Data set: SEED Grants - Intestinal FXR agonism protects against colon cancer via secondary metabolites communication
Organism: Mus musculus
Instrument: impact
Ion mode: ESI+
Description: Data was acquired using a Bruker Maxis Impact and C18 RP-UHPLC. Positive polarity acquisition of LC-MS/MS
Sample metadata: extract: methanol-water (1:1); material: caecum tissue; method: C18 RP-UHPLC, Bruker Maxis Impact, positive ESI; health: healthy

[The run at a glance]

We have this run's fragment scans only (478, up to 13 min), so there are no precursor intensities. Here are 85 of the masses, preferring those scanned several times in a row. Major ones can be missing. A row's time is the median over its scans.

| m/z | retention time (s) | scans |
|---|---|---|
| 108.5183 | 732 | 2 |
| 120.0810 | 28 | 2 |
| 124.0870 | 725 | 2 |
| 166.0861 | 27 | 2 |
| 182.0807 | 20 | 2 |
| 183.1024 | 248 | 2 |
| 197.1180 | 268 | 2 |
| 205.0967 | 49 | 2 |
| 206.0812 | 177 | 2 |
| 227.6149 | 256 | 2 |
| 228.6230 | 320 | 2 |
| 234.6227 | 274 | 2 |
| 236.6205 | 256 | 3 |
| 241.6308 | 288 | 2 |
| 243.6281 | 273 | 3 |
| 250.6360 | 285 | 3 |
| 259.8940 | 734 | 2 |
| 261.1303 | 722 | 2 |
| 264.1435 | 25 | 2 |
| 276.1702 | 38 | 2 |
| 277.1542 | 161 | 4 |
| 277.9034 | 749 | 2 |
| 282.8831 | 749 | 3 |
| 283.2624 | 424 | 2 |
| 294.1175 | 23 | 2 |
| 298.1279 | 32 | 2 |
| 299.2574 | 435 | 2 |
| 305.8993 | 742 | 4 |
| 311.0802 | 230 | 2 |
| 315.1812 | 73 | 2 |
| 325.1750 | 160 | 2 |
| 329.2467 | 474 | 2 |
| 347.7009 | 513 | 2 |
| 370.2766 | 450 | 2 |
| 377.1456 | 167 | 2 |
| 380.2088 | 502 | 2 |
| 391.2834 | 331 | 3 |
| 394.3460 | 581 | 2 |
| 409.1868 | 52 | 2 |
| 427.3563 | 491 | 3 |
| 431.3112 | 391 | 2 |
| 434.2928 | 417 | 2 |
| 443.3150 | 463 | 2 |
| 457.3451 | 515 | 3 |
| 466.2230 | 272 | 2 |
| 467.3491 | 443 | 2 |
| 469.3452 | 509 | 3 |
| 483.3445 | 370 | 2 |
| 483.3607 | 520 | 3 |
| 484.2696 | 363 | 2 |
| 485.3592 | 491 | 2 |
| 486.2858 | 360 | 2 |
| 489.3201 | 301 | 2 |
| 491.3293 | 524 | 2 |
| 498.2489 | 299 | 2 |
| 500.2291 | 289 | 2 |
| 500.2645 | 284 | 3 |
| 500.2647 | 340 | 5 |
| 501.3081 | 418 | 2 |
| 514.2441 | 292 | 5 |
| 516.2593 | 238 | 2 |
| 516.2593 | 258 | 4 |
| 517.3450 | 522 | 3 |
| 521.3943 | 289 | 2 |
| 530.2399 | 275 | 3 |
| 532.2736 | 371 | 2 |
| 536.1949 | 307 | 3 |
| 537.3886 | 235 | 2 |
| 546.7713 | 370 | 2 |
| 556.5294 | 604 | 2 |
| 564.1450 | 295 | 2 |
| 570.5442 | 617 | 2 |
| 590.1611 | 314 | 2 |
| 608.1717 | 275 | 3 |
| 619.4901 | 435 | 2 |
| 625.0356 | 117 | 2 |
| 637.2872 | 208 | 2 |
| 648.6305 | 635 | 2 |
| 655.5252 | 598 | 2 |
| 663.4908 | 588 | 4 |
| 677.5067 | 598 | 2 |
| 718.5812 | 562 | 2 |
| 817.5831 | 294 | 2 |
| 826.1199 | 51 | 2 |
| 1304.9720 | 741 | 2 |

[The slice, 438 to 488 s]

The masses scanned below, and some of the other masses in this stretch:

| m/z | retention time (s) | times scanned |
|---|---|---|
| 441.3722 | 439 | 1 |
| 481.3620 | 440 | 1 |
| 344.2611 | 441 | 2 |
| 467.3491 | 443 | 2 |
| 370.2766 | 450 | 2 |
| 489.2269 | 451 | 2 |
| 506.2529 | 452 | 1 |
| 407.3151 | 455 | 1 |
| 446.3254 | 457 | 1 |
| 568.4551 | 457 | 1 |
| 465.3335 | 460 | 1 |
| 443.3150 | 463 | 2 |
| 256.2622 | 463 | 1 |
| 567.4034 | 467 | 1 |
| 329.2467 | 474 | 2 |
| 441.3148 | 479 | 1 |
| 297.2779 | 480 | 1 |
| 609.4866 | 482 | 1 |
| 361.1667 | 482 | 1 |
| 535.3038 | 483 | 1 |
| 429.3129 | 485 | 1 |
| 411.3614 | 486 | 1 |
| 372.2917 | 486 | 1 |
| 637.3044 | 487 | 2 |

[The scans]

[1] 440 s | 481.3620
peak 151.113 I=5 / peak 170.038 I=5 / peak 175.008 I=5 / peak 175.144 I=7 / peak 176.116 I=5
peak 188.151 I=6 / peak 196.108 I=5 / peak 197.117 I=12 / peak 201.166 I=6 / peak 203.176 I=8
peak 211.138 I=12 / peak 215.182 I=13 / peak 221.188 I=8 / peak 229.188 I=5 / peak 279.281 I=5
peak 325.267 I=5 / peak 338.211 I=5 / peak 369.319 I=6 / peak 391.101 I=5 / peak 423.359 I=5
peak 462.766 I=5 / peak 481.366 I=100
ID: Best ion formula, uncertain: C30H50NaO3+. A better scan would help confirm this.

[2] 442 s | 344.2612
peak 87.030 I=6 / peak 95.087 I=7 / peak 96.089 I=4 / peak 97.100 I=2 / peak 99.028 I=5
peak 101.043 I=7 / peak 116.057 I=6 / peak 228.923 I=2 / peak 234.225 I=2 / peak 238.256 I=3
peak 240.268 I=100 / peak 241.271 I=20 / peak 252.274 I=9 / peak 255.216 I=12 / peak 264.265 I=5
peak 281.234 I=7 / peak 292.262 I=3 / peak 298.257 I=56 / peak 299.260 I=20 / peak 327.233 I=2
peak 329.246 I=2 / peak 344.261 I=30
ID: Losses from the precursor: CH2O2 to 298.257. Ranked ion formulas (unconfirmed): C19H38NO2S+, score 0.16. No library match.

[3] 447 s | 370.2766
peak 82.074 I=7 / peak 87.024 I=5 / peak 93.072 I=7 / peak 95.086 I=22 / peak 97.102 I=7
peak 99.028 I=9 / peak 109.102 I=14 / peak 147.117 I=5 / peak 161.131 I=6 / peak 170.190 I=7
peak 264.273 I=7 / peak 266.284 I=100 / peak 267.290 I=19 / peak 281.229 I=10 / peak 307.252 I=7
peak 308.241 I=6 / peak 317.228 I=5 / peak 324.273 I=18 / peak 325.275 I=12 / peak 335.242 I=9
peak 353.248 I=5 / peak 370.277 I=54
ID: Likely formula C21H39NO2S ([M+H]+, ion C21H40NO2S+). Estimated probability 0.79. Likely class: Carboxylic acids and derivatives.
Structure candidates for C21H39NO2S [M+H]+, most likely first:
CCCCCCCCC=CCCCCCCCC1NC(C(=O)O)CS1 (in silico): 0.20
CCCCCC=CCC=CCCCCCCCCNC(CS)C(=O)O: 0.03
other: 0.77
Peak formulas, by exact mass:
95.086 C7H11+
97.102 C7H13+
109.102 C8H13+
147.117 C11H15+
170.190 C11H24N+
266.284 C18H36N+
281.229 C18H33S+ (loss of C3H7NO2)
308.241 C19H34NS+ (loss of C2H6O2)
317.228 C21H33S+ (loss of 2 H2O + NH3)
324.273 C20H38NS+ (loss of CH2O2)
335.242 C21H35OS+ (loss of H2O + NH3)
370.277 C21H40NO2S+ (precursor)

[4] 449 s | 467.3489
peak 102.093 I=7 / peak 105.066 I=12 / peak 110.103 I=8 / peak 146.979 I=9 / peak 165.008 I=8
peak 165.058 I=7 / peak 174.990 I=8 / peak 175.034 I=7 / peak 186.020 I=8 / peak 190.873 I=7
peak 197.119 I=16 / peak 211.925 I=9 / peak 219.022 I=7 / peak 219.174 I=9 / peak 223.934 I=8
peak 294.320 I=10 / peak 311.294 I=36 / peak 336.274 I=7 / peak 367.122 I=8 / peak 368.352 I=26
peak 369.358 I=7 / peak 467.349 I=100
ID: Ion formula C29H48NaO3+; adduct and structure open. Another ion of the same compound would help confirm this.

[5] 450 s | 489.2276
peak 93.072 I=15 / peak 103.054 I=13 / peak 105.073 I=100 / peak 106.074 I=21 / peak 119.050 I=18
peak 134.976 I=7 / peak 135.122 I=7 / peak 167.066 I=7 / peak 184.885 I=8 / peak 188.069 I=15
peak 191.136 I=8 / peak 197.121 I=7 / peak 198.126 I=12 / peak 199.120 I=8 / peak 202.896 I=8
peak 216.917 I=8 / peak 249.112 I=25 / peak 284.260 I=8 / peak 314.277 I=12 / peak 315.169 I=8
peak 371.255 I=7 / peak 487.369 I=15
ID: Best ion formula, uncertain: C30H33O6+. Another ion of the same compound would help confirm this. Much of the strong signal is not assigned to this ion.

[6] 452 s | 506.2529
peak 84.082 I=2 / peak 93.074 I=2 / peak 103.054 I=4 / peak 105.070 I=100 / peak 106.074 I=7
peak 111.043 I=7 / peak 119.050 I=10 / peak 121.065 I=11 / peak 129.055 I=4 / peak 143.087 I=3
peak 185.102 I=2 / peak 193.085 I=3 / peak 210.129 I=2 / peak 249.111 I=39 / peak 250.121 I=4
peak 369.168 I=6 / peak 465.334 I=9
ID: [M+NH4]+ of C30H32O6; a weak lead is Cc1ccc(C2OCC(C3OC(c4ccc(C)cc4)OC4COC(c5ccc(C)cc5)OC43)O2)cc1 or something close to it. Estimated probability 0.51.
Structure candidates for C30H32O6 [M+NH4]+, most likely first:
Cc1ccc(C2OCC(C3OC(c4ccc(C)cc4)OC4COC(c5ccc(C)cc5)OC43)O2)cc1: 0.19
other: 0.81
Peak formulas, by exact mass:
105.070 C8H9+
119.050 C8H7O+
121.065 C8H9O+
129.055 C6H9O3+
249.111 C14H17O4+

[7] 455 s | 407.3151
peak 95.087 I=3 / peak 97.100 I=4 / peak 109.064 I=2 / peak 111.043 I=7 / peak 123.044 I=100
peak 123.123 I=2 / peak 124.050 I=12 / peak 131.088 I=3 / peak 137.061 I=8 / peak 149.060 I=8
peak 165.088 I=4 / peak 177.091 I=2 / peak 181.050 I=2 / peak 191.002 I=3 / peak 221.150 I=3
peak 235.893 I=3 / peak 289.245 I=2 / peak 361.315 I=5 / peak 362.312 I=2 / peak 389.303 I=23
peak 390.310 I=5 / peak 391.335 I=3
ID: Likely formula C25H42O4 ([M+H]+, ion C25H43O4+). Estimated probability 0.83.
Peak formulas, by exact mass:
123.044 C7H7O2+
149.060 C9H9O2+

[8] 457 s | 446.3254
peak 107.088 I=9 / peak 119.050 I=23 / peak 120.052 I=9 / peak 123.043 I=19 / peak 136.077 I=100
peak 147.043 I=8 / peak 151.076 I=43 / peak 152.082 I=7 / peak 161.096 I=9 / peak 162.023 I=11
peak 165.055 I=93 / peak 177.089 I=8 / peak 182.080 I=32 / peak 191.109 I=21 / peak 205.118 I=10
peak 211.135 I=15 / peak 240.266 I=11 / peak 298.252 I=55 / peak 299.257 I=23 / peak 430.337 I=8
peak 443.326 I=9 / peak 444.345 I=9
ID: Ion formula C27H44NO4+; adduct and structure open. Estimated probability 1.00. Likely class: Carboxylic acids and derivatives.
Peak formulas, by exact mass:
119.050 C8H7O+
151.076 C9H11O2+
161.096 C11H13O+
165.055 C9H9O3+
211.135 C15H17N+•
298.252 C21H32N+

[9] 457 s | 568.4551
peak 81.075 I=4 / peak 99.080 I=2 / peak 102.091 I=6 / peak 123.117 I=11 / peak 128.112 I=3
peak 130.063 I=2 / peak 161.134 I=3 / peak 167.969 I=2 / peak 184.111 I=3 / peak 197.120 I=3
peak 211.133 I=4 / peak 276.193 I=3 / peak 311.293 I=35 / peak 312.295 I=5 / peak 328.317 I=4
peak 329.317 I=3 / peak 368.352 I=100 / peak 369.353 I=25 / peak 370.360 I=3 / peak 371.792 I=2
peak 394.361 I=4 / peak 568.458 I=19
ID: Likely formula C33H61NO6 ([M+H]+, ion C33H62NO6+). Estimated probability 0.81.
Structure candidates for C33H61NO6 [M+H]+, most likely first:
CCCCCCCCCCCCCCCCCC(=O)OCCN1C(C)(C)CC(OC(=O)CCC(=O)O)CC1(C)C (in silico): 0.21
other: 0.79
Peak formulas, by exact mass:
102.091 C5H12NO+
123.117 C9H15+
211.133 C12H19O3+
311.293 C20H39O2+
368.352 C23H46NO2+
568.458 C33H62NO6+ (precursor)

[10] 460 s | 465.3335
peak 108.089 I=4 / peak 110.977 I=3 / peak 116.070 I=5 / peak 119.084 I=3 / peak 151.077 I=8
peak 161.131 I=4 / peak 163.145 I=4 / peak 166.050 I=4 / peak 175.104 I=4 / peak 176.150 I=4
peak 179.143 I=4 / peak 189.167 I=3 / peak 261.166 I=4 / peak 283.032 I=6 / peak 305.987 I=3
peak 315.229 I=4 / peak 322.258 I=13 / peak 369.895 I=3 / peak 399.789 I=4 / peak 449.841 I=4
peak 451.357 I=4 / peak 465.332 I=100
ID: Best ion formula, uncertain: C29H46NaO3+. A better scan would help confirm this.

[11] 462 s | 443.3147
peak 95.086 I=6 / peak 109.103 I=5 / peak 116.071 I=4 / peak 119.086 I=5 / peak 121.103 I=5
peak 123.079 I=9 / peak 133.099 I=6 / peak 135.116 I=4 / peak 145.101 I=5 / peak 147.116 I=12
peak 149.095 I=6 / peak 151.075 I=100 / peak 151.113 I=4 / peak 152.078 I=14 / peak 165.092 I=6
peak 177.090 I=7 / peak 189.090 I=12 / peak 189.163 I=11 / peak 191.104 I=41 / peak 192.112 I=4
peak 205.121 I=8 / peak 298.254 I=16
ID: Best ion formula, uncertain: C28H43O4+. A better scan would help confirm this. Estimated probability 0.90.
Structure candidates for C28H42O4 [M+H]+, most likely first:
atomaric acid, COc1cc(C)c(O)c(CC2(C)C(C)CCC3(C)C(CCC(=O)O)C(=C(C)C)CCC23)c1: 0.28
CC(=CCCC(C)=CCCC1(C)CCc2cc(O)c(C)c(C)c2O1)CCC=C(CO)CO: 0.06
COc1cc(C)c(O)c(CC=C(C)CC(=O)C=C(C)CCCC(C)C(O)CC=C(C)C)c1: 0.03
other: 0.63
Peak formulas, by exact mass:
95.086 C7H11+
119.086 C9H11+
145.101 C11H13+
147.116 C11H15+
151.075 C9H11O2+
151.113 C10H15O+
189.163 C14H21+

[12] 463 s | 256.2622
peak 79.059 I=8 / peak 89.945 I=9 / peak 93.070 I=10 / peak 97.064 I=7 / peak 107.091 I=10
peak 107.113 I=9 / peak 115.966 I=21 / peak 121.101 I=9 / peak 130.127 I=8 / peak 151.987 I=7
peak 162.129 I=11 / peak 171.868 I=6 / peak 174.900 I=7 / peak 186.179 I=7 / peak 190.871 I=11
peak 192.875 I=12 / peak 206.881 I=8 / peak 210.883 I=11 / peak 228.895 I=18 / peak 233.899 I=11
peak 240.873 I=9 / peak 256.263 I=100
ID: Best ion formula, uncertain: C16H34NO+. A better scan would help confirm this. Much of the strong signal is not assigned to this ion.

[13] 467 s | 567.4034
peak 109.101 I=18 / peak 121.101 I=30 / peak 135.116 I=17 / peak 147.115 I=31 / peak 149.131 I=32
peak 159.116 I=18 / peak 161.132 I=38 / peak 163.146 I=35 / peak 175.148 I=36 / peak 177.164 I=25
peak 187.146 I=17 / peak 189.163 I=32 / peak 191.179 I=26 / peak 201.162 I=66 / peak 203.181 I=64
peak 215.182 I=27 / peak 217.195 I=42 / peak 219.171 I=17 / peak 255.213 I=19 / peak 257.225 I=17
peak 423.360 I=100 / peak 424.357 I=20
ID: Best ion formula, uncertain: C36H55O5+. A better scan would help confirm this.

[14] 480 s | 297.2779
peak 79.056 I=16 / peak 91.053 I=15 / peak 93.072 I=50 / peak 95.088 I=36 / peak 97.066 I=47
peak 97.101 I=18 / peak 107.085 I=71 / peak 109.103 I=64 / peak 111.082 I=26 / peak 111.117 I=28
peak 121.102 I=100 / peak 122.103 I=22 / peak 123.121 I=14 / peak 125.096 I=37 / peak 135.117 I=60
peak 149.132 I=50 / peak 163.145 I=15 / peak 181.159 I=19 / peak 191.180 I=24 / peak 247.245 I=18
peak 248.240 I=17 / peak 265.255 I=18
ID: Ion formula C19H37O2+; adduct and structure open. A better scan would help confirm this.

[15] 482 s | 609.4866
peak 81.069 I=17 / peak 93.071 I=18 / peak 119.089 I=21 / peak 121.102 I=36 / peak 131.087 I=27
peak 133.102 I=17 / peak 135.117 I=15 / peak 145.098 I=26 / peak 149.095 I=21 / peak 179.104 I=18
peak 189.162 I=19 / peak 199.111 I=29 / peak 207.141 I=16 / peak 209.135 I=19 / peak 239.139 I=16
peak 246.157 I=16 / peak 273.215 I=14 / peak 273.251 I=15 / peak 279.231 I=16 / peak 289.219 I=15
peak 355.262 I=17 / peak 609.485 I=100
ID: Best ion formula, uncertain: C40H65O4+.

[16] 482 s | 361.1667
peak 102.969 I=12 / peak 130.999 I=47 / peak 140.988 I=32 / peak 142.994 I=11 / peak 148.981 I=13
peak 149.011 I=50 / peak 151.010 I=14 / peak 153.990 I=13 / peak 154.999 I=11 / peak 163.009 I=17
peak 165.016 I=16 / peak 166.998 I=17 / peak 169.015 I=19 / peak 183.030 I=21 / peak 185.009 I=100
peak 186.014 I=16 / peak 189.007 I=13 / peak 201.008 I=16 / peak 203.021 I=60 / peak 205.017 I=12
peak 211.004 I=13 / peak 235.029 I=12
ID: Likely metal adduct ion. A better scan would help confirm this. Estimated probability 0.69.

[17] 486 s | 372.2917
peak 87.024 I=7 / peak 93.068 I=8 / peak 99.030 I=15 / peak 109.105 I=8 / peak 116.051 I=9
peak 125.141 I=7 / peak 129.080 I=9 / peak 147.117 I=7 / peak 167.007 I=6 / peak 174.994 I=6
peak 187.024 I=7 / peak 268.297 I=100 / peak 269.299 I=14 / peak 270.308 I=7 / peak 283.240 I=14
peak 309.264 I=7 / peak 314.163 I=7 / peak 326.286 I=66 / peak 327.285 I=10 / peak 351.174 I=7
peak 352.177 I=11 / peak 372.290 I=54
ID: Losses from the precursor: CH2O2 to 326.286. Small ions: 147.117 C11H15+. Formula: undetermined. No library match.

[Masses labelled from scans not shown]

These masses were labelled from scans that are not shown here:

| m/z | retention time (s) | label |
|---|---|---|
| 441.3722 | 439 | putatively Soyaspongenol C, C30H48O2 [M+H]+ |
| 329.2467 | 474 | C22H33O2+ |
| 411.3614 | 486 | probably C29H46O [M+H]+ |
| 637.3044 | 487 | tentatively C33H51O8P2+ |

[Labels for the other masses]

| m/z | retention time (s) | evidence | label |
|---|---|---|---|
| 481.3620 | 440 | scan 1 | tentatively C30H50NaO3+ |
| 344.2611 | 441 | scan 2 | unlabelled |
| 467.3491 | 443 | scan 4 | probably C29H48NaO3+ |
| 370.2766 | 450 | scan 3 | probably C21H39NO2S [M+H]+ |
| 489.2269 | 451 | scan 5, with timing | probably [M+H]+ of the molecule that gives 506.2529 (C30H32O6), usually a lab contaminant |
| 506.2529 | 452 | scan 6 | tentatively Cc1ccc(C2OCC(C3OC(c4ccc(C)cc4)OC4COC(c5ccc(C)cc5)OC43)O2)cc1 or an isomer, C30H32O6 [M+NH4]+, usually a lab contaminant |
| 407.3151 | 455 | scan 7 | probably C25H42O4 [M+H]+ |
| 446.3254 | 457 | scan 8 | C27H44NO4+ |
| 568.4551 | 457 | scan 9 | probably C33H61NO6 [M+H]+ |
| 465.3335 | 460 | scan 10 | tentatively C29H46NaO3+ |
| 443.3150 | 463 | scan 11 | tentatively C28H43O4+ |
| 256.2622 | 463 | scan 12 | tentatively C16H34NO+ (the spectrum may be mixed) |
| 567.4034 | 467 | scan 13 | tentatively C36H55O5+ |
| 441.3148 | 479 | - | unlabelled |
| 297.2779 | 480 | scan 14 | probably C19H37O2+ |
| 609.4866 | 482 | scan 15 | tentatively C40H65O4+ |
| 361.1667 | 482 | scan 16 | probably a metal adduct ion |
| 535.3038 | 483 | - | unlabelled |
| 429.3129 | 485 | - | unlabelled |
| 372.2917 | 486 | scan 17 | unlabelled |

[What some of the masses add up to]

- At 452 s, 2 masses probably come from one molecule, tentatively Cc1ccc(C2OCC(C3OC(c4ccc(C)cc4)OC4COC(c5ccc(C)cc5)OC43)O2)cc1 or an isomer (C30H32O6), usually a lab contaminant: 506.2529 [M+NH4]+ and 489.2269 [M+H]+.